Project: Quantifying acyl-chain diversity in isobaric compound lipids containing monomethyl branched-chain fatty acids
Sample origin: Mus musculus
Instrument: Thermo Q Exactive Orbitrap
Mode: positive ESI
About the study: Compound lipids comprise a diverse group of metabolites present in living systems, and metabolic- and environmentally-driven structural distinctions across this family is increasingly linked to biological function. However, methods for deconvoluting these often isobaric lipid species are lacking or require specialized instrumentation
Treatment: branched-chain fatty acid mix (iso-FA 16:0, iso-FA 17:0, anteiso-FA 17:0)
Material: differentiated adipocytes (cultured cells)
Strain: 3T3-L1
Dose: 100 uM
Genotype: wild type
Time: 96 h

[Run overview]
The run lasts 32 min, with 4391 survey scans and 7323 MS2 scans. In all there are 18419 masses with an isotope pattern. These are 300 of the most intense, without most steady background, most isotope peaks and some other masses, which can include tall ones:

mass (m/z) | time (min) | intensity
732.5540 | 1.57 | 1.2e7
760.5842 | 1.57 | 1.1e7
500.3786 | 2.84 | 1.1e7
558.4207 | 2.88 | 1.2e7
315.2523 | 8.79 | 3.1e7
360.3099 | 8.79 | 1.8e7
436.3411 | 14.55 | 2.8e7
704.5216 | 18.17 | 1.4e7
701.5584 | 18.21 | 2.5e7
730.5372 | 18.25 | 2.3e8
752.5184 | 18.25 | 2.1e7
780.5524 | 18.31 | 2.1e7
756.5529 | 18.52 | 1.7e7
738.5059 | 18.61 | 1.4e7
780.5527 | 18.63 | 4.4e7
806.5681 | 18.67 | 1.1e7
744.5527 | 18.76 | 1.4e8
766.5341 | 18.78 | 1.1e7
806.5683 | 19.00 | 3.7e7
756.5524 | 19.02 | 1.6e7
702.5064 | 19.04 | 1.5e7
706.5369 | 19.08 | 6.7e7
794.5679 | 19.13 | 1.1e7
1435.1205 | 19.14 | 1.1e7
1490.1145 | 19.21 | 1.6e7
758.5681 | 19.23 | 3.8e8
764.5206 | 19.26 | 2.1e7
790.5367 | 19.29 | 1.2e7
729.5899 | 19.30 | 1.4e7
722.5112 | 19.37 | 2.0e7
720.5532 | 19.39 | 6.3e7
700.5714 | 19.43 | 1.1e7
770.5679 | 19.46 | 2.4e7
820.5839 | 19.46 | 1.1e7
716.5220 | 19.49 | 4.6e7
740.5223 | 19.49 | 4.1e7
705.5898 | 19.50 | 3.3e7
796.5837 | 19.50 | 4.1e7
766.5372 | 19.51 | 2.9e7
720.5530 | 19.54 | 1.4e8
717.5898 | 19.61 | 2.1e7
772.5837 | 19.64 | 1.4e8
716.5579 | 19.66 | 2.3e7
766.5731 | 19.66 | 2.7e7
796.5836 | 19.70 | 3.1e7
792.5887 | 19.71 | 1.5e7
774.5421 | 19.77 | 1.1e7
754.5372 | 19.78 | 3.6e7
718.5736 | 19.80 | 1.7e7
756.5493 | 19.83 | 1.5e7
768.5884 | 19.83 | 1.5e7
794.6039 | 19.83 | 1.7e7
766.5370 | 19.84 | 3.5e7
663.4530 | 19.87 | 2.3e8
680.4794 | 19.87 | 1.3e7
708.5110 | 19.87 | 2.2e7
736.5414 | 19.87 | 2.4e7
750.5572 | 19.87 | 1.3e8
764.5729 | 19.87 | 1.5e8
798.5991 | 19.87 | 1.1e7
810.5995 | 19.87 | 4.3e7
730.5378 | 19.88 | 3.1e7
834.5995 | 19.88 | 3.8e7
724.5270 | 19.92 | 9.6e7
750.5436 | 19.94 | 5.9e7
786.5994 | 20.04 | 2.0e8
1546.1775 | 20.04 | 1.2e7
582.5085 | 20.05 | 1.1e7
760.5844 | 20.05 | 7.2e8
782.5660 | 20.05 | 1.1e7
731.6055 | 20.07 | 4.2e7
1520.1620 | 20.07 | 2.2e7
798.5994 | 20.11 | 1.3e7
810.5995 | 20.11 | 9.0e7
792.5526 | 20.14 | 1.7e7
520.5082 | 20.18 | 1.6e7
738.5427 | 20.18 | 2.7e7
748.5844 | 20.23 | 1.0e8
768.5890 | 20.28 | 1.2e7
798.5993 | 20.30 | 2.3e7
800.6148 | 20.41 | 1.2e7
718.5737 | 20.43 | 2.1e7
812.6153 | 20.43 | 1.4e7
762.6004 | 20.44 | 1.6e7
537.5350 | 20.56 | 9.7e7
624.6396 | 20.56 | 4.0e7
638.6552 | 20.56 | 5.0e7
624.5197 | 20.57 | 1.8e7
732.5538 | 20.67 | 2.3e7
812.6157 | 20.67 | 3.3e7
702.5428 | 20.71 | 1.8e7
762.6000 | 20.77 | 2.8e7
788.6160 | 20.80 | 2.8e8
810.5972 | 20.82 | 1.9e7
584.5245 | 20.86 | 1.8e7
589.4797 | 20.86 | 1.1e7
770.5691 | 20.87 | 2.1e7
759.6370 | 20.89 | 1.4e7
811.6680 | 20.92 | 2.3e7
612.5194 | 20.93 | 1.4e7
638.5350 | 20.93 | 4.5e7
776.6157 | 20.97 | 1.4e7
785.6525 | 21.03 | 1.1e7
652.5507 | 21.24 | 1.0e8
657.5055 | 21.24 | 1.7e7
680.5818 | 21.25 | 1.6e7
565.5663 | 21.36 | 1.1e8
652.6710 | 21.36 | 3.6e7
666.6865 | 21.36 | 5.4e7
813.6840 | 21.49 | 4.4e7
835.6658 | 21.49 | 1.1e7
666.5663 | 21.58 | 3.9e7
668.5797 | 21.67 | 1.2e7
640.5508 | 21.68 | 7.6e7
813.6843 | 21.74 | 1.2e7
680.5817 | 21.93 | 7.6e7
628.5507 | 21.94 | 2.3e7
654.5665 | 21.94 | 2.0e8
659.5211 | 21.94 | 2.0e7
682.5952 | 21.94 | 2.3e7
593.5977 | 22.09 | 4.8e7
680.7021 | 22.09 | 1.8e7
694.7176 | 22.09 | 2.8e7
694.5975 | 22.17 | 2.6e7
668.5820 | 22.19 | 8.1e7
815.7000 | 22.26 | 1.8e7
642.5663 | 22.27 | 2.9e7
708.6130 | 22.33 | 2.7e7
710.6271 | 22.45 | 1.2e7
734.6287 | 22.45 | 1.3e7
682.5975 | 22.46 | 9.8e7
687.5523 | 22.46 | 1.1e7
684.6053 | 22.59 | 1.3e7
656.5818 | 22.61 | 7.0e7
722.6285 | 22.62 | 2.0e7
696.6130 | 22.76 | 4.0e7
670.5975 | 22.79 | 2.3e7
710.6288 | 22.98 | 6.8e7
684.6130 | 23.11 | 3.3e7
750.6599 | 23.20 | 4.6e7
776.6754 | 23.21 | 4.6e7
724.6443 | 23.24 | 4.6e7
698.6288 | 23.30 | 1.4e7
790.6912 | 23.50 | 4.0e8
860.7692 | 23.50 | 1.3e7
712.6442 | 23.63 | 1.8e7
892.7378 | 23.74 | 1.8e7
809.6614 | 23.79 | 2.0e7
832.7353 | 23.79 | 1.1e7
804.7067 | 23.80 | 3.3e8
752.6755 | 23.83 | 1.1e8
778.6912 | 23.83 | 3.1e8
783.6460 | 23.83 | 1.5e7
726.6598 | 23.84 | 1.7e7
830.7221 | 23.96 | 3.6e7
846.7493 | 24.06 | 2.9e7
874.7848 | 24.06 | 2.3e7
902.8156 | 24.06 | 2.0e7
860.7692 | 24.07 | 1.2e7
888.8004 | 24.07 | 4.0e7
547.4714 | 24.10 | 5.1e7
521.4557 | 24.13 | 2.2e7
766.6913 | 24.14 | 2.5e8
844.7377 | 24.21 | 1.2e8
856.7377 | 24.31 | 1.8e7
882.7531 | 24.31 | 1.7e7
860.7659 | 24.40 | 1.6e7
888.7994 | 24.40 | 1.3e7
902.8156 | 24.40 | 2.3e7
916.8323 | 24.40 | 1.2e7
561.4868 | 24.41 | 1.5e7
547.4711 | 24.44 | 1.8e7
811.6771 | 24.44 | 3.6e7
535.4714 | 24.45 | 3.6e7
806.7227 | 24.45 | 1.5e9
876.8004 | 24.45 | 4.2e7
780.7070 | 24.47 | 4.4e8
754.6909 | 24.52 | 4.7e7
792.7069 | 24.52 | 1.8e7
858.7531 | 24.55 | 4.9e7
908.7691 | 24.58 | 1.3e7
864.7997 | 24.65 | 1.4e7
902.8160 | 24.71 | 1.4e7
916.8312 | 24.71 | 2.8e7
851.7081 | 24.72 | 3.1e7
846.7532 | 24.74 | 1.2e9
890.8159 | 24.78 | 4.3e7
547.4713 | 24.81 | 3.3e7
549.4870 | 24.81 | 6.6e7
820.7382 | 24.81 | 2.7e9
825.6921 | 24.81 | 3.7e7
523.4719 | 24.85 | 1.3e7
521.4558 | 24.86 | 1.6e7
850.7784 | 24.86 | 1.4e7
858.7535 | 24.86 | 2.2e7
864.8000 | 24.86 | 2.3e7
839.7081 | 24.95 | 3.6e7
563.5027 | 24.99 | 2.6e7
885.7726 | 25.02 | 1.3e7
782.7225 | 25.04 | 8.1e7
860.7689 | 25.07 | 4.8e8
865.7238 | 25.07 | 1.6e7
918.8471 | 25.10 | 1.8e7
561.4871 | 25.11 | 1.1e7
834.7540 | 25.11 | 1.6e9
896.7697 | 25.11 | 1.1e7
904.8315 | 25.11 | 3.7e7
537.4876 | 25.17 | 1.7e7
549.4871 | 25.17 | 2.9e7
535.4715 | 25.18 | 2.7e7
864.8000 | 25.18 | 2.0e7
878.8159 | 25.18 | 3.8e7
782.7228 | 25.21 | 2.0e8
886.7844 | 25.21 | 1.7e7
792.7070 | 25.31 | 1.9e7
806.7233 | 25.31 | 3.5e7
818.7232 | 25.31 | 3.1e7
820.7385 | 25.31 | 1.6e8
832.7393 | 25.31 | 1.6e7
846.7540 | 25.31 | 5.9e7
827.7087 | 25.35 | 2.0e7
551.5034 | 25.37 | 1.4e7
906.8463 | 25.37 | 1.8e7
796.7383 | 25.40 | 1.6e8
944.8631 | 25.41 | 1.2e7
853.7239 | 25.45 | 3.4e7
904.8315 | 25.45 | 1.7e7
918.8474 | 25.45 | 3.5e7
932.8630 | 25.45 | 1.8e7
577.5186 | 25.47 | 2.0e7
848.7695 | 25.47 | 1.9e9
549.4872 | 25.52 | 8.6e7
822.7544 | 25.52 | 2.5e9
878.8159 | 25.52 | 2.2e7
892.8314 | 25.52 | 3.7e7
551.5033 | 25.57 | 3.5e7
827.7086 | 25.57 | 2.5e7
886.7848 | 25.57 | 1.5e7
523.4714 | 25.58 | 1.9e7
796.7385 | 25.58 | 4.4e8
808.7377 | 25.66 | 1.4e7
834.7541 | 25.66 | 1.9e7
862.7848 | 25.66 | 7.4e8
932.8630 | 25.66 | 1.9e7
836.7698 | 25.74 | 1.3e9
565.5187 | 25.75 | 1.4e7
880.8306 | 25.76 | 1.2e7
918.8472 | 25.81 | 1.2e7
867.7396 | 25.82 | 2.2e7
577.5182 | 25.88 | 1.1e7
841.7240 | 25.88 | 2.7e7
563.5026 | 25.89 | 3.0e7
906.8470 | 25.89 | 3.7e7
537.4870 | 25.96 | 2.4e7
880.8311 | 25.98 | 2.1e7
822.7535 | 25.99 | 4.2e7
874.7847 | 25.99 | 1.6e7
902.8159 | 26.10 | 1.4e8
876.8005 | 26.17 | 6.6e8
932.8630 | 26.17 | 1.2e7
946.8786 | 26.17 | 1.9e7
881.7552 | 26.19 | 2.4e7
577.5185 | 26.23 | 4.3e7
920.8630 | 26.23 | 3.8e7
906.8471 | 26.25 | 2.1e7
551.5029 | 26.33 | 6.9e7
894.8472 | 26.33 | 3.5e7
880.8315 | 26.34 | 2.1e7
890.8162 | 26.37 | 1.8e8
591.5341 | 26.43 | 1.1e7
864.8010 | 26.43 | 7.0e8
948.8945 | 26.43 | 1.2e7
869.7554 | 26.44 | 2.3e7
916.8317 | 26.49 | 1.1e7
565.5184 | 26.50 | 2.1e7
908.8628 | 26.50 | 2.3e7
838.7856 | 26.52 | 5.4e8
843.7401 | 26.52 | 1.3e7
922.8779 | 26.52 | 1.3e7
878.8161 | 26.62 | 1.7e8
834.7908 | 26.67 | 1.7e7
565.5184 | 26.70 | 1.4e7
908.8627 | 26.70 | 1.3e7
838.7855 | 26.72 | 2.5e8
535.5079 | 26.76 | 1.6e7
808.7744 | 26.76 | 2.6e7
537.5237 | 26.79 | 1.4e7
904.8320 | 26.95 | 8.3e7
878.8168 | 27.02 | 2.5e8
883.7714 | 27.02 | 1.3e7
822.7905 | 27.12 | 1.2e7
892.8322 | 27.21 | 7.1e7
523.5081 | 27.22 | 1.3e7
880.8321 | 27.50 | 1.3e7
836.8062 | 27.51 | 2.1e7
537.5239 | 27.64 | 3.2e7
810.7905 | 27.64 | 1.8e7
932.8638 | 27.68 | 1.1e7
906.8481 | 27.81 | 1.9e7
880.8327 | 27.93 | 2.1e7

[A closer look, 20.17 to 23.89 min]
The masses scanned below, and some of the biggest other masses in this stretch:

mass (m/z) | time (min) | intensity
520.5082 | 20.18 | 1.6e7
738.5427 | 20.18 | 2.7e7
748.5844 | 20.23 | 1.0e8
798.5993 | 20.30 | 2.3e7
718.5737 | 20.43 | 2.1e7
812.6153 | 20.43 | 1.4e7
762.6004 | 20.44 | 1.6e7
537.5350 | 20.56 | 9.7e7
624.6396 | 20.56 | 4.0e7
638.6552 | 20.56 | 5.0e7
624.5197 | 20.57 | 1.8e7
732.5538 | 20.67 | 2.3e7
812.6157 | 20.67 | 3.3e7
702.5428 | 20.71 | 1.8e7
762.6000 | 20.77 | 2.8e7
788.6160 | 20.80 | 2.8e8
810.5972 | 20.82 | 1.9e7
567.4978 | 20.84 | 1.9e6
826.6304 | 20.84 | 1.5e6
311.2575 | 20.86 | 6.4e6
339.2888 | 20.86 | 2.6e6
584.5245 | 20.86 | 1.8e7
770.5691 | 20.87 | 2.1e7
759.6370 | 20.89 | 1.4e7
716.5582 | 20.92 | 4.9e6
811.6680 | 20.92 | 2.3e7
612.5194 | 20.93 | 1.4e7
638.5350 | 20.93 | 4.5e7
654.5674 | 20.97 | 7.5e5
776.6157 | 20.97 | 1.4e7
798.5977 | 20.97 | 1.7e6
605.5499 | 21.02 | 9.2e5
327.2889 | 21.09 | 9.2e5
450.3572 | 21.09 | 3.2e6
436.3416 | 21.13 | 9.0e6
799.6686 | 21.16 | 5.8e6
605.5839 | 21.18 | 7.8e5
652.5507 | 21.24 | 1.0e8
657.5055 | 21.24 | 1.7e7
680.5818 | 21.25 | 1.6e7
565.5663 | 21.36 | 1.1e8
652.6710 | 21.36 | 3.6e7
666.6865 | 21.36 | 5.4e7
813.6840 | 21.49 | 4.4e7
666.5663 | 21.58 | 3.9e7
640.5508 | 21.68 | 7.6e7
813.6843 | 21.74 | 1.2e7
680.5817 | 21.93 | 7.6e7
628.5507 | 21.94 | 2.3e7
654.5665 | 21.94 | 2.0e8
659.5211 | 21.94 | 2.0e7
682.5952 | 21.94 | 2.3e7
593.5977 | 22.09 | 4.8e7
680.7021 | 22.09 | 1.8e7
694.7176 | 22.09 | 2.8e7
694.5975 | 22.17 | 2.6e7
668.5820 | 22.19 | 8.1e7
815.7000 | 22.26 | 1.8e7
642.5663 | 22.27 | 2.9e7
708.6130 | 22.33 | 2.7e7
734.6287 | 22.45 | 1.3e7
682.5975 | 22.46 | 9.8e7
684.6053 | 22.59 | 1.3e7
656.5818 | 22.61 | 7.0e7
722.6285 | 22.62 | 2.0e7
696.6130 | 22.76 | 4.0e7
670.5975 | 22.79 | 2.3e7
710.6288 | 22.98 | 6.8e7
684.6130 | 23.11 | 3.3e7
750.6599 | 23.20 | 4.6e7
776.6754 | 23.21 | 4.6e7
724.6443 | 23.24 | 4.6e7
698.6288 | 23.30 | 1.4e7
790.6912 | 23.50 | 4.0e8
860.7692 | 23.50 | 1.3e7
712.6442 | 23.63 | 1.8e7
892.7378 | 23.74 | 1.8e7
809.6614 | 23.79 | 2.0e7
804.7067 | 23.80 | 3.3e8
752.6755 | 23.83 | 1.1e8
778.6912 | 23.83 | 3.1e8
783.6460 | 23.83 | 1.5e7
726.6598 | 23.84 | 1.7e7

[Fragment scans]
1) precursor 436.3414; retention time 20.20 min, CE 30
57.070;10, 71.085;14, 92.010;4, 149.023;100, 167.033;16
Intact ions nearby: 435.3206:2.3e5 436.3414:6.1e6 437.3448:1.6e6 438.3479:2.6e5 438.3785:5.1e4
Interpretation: Likely formula C26H42O4 ([M+NH4]+, ion C26H46NO4+). Class: Benzene and substituted derivatives.
Structure candidates for C26H42O4 [M+NH4]+, most likely first:
Dinonyl phthalate, CCCCCCCCCOC(=O)c1ccccc1C(=O)OCCCCCCCCC: 11%
Octyl decyl phthalate, CCCCCCCCCCOC(=O)c1ccccc1C(=O)OCCCCCCCC: 5%
1-O-heptyl 2-O-undecyl benzene-1,2-dicarboxylate, CCCCCCCCCCCOC(=O)c1ccccc1C(=O)OCCCCCCC: 4%
bis(2-ethylheptyl) benzene-1,2-dicarboxylate, CCCCCC(CC)COC(=O)c1ccccc1C(=O)OCC(CC)CCCCC: 3%
none of these: 77%

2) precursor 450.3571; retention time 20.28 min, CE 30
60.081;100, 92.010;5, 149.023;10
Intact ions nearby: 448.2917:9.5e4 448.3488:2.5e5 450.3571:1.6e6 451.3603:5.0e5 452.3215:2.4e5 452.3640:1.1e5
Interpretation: Ion formula C27H48NO4+; adduct and structure open. A better scan would help confirm this.

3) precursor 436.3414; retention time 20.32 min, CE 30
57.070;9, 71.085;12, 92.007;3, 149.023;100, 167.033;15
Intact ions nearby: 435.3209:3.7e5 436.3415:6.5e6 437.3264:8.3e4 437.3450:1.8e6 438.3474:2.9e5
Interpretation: Likely formula C26H42O4 ([M+NH4]+, ion C26H46NO4+). Class: Benzene and substituted derivatives.
Structure candidates for C26H42O4 [M+NH4]+, most likely first:
Dinonyl phthalate, CCCCCCCCCOC(=O)c1ccccc1C(=O)OCCCCCCCCC: 11%
Octyl decyl phthalate, CCCCCCCCCCOC(=O)c1ccccc1C(=O)OCCCCCCCC: 5%
1-O-heptyl 2-O-undecyl benzene-1,2-dicarboxylate, CCCCCCCCCCCOC(=O)c1ccccc1C(=O)OCCCCCCC: 4%
bis(2-ethylheptyl) benzene-1,2-dicarboxylate, CCCCCC(CC)COC(=O)c1ccccc1C(=O)OCC(CC)CCCCC: 3%
none of these: 77%

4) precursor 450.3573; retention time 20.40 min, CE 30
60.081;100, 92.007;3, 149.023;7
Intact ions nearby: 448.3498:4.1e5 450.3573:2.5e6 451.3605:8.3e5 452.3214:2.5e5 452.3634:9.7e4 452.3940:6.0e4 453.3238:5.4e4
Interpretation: Ion formula C27H48NO4+; adduct and structure open. A better scan would help confirm this.

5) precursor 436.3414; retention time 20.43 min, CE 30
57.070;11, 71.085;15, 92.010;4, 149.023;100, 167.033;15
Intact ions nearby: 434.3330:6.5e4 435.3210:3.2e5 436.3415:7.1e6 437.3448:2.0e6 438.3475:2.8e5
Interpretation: Likely formula C26H42O4 ([M+NH4]+, ion C26H46NO4+). Class: Benzene and substituted derivatives.
Structure candidates for C26H42O4 [M+NH4]+, most likely first:
Dinonyl phthalate, CCCCCCCCCOC(=O)c1ccccc1C(=O)OCCCCCCCCC: 11%
Octyl decyl phthalate, CCCCCCCCCCOC(=O)c1ccccc1C(=O)OCCCCCCCC: 5%
1-O-heptyl 2-O-undecyl benzene-1,2-dicarboxylate, CCCCCCCCCCCOC(=O)c1ccccc1C(=O)OCCCCCCC: 4%
bis(2-ethylheptyl) benzene-1,2-dicarboxylate, CCCCCC(CC)COC(=O)c1ccccc1C(=O)OCC(CC)CCCCC: 3%
none of these: 77%

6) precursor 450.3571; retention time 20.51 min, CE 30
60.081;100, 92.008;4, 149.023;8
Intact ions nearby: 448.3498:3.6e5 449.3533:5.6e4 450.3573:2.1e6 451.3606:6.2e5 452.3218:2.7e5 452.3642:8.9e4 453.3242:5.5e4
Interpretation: Ion formula C27H48NO4+; adduct and structure open. A better scan would help confirm this.

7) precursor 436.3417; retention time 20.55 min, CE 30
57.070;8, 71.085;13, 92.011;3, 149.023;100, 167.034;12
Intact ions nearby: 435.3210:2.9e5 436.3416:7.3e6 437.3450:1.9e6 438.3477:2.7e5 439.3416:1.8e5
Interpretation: Likely formula C26H42O4 ([M+NH4]+, ion C26H46NO4+). Class: Benzene and substituted derivatives.
Structure candidates for C26H42O4 [M+NH4]+, most likely first:
Dinonyl phthalate, CCCCCCCCCOC(=O)c1ccccc1C(=O)OCCCCCCCCC: 11%
Octyl decyl phthalate, CCCCCCCCCCOC(=O)c1ccccc1C(=O)OCCCCCCCC: 5%
1-O-heptyl 2-O-undecyl benzene-1,2-dicarboxylate, CCCCCCCCCCCOC(=O)c1ccccc1C(=O)OCCCCCCC: 4%
bis(2-ethylheptyl) benzene-1,2-dicarboxylate, CCCCCC(CC)COC(=O)c1ccccc1C(=O)OCC(CC)CCCCC: 3%
none of these: 77%

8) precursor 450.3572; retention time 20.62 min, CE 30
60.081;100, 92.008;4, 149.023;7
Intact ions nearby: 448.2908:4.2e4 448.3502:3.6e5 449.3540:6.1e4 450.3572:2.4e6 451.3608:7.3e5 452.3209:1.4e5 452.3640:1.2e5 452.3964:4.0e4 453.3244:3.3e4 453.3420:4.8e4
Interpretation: Ion formula C27H48NO4+; adduct and structure open.

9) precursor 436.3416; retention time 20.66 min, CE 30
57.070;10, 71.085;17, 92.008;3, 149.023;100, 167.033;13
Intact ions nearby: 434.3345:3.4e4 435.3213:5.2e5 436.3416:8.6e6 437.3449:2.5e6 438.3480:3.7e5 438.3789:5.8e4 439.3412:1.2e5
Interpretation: Likely formula C26H42O4 ([M+NH4]+, ion C26H46NO4+). Class: Benzene and substituted derivatives.
Structure candidates for C26H42O4 [M+NH4]+, most likely first:
Dinonyl phthalate, CCCCCCCCCOC(=O)c1ccccc1C(=O)OCCCCCCCCC: 11%
Octyl decyl phthalate, CCCCCCCCCCOC(=O)c1ccccc1C(=O)OCCCCCCCC: 5%
1-O-heptyl 2-O-undecyl benzene-1,2-dicarboxylate, CCCCCCCCCCCOC(=O)c1ccccc1C(=O)OCCCCCCC: 4%
bis(2-ethylheptyl) benzene-1,2-dicarboxylate, CCCCCC(CC)COC(=O)c1ccccc1C(=O)OCC(CC)CCCCC: 3%
none of these: 77%

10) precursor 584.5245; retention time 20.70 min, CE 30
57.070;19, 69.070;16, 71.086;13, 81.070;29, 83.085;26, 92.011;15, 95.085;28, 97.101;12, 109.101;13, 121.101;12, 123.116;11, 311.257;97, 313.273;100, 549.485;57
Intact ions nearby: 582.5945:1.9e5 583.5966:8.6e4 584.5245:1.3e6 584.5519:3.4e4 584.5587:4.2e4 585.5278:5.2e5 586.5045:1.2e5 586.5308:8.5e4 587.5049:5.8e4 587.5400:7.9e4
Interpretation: diacylglycerol; DG 16:0_16:1; C35H66O5; [M+NH4]+. Double-bond positions are not determined.

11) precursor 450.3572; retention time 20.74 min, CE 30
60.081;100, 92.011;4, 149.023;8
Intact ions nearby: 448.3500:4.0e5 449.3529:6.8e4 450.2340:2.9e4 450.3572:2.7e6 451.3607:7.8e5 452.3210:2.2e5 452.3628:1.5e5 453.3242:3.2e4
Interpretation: Ion formula C27H48NO4+; adduct and structure open.

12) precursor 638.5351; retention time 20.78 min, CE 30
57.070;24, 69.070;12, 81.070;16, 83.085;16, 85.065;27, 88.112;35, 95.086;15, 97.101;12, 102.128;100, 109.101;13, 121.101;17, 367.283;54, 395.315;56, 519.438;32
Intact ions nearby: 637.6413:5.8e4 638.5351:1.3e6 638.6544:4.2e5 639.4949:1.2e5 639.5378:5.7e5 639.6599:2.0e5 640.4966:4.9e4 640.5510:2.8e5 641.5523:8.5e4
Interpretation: Ion formula C38H72NO6+; adduct and structure open. Class: Glycerolipids.

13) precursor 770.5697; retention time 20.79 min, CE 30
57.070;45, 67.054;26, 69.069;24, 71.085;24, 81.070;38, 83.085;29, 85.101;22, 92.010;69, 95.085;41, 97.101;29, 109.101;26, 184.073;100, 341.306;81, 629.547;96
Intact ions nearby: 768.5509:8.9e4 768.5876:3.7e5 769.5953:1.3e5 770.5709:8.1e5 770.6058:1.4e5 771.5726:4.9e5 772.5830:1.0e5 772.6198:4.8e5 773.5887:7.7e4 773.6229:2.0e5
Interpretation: Ion formula C43H81NO8P+; adduct and structure open. Class: Glycerophospholipids.

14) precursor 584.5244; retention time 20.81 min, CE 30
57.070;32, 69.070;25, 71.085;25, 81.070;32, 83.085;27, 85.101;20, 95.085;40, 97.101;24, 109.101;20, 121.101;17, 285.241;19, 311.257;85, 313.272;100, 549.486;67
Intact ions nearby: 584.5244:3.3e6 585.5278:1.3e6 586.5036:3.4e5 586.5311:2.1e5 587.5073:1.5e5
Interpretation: DG 16:0_16:1, C35H66O5, [M+NH4]+; diacylglycerol by its class-specific fragments.

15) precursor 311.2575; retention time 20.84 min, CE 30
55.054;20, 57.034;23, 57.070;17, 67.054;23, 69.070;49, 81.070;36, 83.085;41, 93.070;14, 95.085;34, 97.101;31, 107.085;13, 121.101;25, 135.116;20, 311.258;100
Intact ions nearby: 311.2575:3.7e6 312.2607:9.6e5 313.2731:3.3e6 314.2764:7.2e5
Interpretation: Elutes with scan 10, whose fragments include this mass, so it may be a piece formed before the scan. Without that clue: Ion formula C19H35O3+; adduct and structure open. Class: Glycerolipids. May be an in-source fragment.

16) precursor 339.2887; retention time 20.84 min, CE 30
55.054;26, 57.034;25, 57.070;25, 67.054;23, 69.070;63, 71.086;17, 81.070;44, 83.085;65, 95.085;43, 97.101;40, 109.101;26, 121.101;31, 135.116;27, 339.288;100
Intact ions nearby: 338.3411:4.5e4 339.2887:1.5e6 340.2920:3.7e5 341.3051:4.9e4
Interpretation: Ion formula C21H39O3+; adduct and structure open. Class: Glycerolipids. May be an in-source fragment.

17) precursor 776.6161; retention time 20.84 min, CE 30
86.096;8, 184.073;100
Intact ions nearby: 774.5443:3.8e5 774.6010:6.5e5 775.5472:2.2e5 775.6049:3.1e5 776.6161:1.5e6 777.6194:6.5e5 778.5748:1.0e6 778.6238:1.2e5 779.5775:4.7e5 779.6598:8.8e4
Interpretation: Lipid: PC 35:0 (C43H86NO8P, [M+H]+).

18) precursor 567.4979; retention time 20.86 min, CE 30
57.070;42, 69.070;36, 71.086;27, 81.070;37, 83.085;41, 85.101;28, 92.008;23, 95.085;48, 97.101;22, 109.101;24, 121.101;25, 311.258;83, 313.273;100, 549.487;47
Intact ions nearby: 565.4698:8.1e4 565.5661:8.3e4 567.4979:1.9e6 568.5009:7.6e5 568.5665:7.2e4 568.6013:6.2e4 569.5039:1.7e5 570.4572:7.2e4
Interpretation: Elutes with scan 10, and the two masses fit one molecule, C35H66O5, as [M+NH4]+ there and [M+H]+ here. So this ion is probably C35H67O5+.

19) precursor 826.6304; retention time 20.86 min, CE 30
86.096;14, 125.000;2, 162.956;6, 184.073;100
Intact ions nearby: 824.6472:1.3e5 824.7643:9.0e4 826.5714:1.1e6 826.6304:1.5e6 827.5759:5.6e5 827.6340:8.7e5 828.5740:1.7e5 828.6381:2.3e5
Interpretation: Ion formula probably C47H89NO8P+. Class: Glycerophospholipids.

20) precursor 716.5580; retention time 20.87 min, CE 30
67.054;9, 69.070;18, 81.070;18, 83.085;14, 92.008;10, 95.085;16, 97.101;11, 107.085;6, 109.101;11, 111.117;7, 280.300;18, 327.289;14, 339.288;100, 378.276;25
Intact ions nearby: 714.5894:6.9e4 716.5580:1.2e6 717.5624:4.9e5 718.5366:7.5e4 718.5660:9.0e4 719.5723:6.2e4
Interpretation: Ion formula C40H79NO7P+; adduct and structure open. Class: Glycerophospholipids.

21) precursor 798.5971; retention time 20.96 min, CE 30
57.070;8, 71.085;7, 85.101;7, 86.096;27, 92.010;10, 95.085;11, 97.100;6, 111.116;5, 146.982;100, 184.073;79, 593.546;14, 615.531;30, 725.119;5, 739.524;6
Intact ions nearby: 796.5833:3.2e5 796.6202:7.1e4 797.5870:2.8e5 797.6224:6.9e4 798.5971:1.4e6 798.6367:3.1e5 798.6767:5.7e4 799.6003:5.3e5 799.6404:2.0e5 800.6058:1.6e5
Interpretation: Comes out with scan 17, and the two masses fit one molecule, C43H86NO8P, as [M+H]+ there and [M+Na]+ here. [M+Na]+ of PC 35:0, C43H86NO8P. Another ion of the same compound would help confirm this.

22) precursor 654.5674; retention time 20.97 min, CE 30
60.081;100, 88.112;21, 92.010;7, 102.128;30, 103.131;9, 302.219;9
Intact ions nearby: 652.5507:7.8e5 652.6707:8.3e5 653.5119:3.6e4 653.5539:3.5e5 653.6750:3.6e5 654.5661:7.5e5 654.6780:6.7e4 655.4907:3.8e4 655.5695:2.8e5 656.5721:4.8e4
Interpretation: Fragments with one fitting formula: 102.128 C6H16N+, 88.112 C5H14N+, 60.081 C3H10N+. Formula candidates: C39H76NO6+ 0.49.

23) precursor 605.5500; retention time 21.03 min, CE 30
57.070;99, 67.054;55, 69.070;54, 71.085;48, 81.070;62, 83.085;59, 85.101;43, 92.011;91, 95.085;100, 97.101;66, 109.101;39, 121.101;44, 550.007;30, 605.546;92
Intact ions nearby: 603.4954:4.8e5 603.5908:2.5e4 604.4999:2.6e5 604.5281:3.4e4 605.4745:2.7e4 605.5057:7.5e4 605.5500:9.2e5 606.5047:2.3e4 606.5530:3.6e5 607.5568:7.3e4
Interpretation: Likely formula C39H74O5 ([M+H-H2O]+, ion C39H73O4+).

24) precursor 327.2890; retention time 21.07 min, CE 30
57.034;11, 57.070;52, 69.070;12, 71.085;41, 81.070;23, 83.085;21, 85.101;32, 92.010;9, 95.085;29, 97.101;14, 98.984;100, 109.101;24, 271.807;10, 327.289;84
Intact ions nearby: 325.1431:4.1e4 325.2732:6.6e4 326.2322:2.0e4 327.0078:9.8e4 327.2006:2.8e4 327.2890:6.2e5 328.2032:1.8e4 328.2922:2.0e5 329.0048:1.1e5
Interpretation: Ion formula C20H39O3+; adduct and structure open. Class: Glycerolipids.

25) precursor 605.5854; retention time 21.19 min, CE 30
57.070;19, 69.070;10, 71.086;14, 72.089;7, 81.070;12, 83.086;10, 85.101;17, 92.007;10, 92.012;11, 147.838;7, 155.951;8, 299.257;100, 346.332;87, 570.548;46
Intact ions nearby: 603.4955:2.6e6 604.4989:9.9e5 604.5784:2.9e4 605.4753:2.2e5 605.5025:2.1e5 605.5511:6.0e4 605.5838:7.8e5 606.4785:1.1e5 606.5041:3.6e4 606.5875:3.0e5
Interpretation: Mass differences fit H2O + NH3 to 570.548. Fragments with one fitting formula: 85.101 C6H13+, 81.070 C6H9+, 71.086 C5H11+, 69.070 C5H9+, 57.070 C4H9+.

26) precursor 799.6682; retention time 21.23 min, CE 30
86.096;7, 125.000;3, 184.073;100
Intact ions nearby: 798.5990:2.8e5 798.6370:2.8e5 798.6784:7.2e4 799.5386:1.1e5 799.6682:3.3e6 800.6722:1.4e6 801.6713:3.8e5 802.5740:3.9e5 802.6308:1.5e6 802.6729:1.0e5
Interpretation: Level 3: SM 41:2;O2 | C46H91N2O6P | [M+H]+.

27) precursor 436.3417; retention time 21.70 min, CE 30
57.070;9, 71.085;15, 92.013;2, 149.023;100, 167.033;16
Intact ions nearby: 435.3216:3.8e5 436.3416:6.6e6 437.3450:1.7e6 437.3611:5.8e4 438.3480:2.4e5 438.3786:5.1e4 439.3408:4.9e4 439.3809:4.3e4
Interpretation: Likely formula C26H42O4 ([M+NH4]+, ion C26H46NO4+). Class: Benzene and substituted derivatives.
Structure candidates for C26H42O4 [M+NH4]+, most likely first:
Dinonyl phthalate, CCCCCCCCCOC(=O)c1ccccc1C(=O)OCCCCCCCCC: 11%
Octyl decyl phthalate, CCCCCCCCCCOC(=O)c1ccccc1C(=O)OCCCCCCCC: 5%
1-O-heptyl 2-O-undecyl benzene-1,2-dicarboxylate, CCCCCCCCCCCOC(=O)c1ccccc1C(=O)OCCCCCCC: 4%
bis(2-ethylheptyl) benzene-1,2-dicarboxylate, CCCCCC(CC)COC(=O)c1ccccc1C(=O)OCC(CC)CCCCC: 3%
none of these: 77%

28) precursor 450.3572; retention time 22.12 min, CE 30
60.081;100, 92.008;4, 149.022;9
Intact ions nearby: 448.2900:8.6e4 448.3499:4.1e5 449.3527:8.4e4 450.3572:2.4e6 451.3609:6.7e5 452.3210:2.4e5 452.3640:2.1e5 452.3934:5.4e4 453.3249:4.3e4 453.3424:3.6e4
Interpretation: Ion formula C27H48NO4+; adduct and structure open.

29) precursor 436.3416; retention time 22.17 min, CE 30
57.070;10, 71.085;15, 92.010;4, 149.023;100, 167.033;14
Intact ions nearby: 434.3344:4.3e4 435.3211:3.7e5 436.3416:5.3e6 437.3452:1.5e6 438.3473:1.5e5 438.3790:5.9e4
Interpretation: Likely formula C26H42O4 ([M+NH4]+, ion C26H46NO4+). Class: Benzene and substituted derivatives.
Structure candidates for C26H42O4 [M+NH4]+, most likely first:
Dinonyl phthalate, CCCCCCCCCOC(=O)c1ccccc1C(=O)OCCCCCCCCC: 11%
Octyl decyl phthalate, CCCCCCCCCCOC(=O)c1ccccc1C(=O)OCCCCCCCC: 5%
1-O-heptyl 2-O-undecyl benzene-1,2-dicarboxylate, CCCCCCCCCCCOC(=O)c1ccccc1C(=O)OCCCCCCC: 4%
bis(2-ethylheptyl) benzene-1,2-dicarboxylate, CCCCCC(CC)COC(=O)c1ccccc1C(=O)OCC(CC)CCCCC: 3%
none of these: 77%

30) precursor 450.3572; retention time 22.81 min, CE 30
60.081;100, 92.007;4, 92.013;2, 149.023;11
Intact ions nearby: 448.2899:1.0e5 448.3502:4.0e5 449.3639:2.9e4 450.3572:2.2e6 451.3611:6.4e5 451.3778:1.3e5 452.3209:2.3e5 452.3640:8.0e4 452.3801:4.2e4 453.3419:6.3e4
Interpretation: Ion formula C27H48NO4+; adduct and structure open. A better scan would help confirm this.

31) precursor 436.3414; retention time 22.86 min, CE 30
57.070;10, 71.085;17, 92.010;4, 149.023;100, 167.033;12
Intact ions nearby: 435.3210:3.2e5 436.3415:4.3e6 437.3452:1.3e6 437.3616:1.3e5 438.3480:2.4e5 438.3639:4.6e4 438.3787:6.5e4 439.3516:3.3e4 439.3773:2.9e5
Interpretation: Likely formula C26H42O4 ([M+NH4]+, ion C26H46NO4+). Class: Benzene and substituted derivatives.
Structure candidates for C26H42O4 [M+NH4]+, most likely first:
Dinonyl phthalate, CCCCCCCCCOC(=O)c1ccccc1C(=O)OCCCCCCCCC: 11%
Octyl decyl phthalate, CCCCCCCCCCOC(=O)c1ccccc1C(=O)OCCCCCCCC: 5%
1-O-heptyl 2-O-undecyl benzene-1,2-dicarboxylate, CCCCCCCCCCCOC(=O)c1ccccc1C(=O)OCCCCCCC: 4%
bis(2-ethylheptyl) benzene-1,2-dicarboxylate, CCCCCC(CC)COC(=O)c1ccccc1C(=O)OCC(CC)CCCCC: 3%
none of these: 77%

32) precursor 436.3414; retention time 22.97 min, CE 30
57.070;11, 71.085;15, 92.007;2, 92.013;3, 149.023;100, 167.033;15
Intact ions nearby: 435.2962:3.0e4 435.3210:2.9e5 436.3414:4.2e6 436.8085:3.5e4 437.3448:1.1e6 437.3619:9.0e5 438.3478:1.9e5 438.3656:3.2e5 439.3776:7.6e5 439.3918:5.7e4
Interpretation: Likely formula C26H42O4 ([M+NH4]+, ion C26H46NO4+). Class: Benzene and substituted derivatives.
Structure candidates for C26H42O4 [M+NH4]+, most likely first:
Dinonyl phthalate, CCCCCCCCCOC(=O)c1ccccc1C(=O)OCCCCCCCCC: 11%
Octyl decyl phthalate, CCCCCCCCCCOC(=O)c1ccccc1C(=O)OCCCCCCCC: 5%
1-O-heptyl 2-O-undecyl benzene-1,2-dicarboxylate, CCCCCCCCCCCOC(=O)c1ccccc1C(=O)OCCCCCCC: 4%
bis(2-ethylheptyl) benzene-1,2-dicarboxylate, CCCCCC(CC)COC(=O)c1ccccc1C(=O)OCC(CC)CCCCC: 3%
none of these: 77%

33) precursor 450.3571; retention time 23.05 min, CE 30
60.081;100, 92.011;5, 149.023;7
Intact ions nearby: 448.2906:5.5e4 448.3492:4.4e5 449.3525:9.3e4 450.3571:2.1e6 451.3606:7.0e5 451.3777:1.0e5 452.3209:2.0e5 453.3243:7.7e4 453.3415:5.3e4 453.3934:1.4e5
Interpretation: Ion formula C27H48NO4+; adduct and structure open. A better scan would help confirm this.

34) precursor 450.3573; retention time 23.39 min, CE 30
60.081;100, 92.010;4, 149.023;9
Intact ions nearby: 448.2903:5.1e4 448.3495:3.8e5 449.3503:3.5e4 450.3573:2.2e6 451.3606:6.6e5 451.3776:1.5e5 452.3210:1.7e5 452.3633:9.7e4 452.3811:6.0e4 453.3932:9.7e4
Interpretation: Ion formula C27H48NO4+; adduct and structure open.

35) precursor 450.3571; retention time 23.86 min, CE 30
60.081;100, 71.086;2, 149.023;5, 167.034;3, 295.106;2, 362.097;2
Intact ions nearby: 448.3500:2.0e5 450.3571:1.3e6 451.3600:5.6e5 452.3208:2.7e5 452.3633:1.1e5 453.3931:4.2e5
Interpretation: Ion formula C27H48NO4+; adduct and structure open.

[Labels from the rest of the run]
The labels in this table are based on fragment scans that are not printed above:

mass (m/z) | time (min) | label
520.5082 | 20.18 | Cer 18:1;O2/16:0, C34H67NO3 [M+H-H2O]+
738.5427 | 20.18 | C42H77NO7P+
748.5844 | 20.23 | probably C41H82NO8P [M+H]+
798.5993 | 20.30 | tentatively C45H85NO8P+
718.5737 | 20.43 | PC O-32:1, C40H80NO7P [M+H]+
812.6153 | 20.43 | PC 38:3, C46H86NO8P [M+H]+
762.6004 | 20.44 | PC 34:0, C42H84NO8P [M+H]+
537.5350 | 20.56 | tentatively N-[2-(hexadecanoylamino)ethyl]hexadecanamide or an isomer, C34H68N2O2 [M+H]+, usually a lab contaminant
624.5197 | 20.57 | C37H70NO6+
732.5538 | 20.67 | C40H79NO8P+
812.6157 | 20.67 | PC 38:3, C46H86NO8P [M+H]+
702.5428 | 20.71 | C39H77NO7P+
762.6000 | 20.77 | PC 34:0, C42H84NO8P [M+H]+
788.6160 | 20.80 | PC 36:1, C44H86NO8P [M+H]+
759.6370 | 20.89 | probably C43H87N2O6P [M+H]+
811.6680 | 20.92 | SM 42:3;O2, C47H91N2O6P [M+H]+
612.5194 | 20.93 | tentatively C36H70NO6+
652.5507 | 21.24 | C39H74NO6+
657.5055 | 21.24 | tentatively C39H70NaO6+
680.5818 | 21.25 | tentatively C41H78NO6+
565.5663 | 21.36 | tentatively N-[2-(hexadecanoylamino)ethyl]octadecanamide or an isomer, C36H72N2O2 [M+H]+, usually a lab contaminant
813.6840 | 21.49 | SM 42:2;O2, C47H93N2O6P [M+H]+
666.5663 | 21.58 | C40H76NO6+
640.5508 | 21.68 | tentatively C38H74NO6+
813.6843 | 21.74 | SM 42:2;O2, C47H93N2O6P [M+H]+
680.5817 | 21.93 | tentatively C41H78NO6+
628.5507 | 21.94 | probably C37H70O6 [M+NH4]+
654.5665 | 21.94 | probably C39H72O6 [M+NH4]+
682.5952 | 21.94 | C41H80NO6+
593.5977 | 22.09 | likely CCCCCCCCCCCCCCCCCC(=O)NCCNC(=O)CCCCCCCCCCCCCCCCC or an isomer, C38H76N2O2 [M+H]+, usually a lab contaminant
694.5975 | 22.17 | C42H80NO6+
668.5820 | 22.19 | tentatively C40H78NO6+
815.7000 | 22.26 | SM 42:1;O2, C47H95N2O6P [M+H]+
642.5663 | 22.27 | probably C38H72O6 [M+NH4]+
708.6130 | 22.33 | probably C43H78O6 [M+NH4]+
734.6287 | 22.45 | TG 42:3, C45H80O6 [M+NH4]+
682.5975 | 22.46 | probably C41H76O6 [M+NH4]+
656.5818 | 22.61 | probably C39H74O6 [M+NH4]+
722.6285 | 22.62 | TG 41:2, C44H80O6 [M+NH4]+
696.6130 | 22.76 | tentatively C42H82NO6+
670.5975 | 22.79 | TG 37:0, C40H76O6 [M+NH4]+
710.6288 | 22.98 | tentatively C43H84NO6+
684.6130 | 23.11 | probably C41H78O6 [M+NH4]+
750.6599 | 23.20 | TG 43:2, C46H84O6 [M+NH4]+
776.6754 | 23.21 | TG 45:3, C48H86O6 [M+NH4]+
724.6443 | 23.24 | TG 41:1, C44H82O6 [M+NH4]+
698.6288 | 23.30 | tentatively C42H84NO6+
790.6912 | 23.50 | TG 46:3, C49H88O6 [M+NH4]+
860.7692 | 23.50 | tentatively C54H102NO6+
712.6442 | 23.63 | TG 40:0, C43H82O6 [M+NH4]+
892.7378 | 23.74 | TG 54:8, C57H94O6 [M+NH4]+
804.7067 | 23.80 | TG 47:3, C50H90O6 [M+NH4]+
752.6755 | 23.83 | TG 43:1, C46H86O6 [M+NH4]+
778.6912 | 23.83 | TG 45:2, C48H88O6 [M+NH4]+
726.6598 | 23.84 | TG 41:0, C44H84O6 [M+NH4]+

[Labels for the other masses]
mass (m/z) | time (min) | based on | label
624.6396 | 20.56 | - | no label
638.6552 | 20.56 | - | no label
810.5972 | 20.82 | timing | probably [M+Na]+ of the molecule that gives 788.6160 (PC 36:1)
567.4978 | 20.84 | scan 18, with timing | probably [M+H]+ of the molecule that gives 584.5245 (DG 16:0_16:1)
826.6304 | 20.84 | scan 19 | tentatively C47H89NO8P+
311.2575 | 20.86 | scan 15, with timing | C19H35O3+, probably an in-source fragment of the molecule that gives 584.5245 (DG 16:0_16:1)
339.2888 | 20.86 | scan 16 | C21H39O3+
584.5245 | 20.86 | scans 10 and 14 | DG 16:0_16:1, C35H66O5 [M+NH4]+
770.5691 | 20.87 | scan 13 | C43H81NO8P+
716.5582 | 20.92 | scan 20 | C40H79NO7P+
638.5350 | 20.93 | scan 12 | C38H72NO6+
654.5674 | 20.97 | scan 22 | no label
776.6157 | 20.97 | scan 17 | PC 35:0, C43H86NO8P [M+H]+
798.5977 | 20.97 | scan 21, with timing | probably [M+Na]+ of the molecule that gives 776.6157 (PC 35:0)
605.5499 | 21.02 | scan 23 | probably C39H74O5 [M+H-H2O]+
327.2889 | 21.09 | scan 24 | C20H39O3+
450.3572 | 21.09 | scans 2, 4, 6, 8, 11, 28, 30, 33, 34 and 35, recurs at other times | probably C27H48NO4+ (perhaps background, or a peak's tail)
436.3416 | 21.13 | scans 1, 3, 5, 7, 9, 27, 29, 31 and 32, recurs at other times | probably C26H42O4 [M+NH4]+ (perhaps background, or a peak's tail)
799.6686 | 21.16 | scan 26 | SM 41:2;O2, C46H91N2O6P [M+H]+
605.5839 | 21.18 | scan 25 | no label
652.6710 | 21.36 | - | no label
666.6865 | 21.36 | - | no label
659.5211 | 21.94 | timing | probably [M+Na]+ of the molecule that gives 654.5665 (C39H72O6)
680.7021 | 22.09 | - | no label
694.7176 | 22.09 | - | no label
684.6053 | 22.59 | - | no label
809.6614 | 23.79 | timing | probably [M+Na]+ of the molecule that gives 804.7067 (TG 47:3)
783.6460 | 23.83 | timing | probably [M+Na]+ of the molecule that gives 778.6912 (TG 45:2)

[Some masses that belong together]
- At 20.80 min, 2 masses probably come from one molecule, PC 36:1 (C44H86NO8P): 788.6160 [M+H]+ and 810.5972 [M+Na]+.
- At 20.86 min, 3 masses probably come from one molecule, DG 16:0_16:1 (C35H66O5): 584.5245 [M+NH4]+, 567.4978 [M+H]+ and 311.2575 fragment.
- At 20.97 min, 2 masses probably come from one molecule, PC 35:0 (C43H86NO8P): 776.6157 [M+H]+ and 798.5977 [M+Na]+.
- At 21.94 min, 2 masses probably come from one molecule, C39H72O6: 654.5665 [M+NH4]+ and 659.5211 [M+Na]+.
- At 23.80 min, 2 masses probably come from one molecule, TG 47:3 (C50H90O6): 804.7067 [M+NH4]+ and 809.6614 [M+Na]+.
- At 23.83 min, 2 masses probably come from one molecule, TG 45:2 (C48H88O6): 778.6912 [M+NH4]+ and 783.6460 [M+Na]+.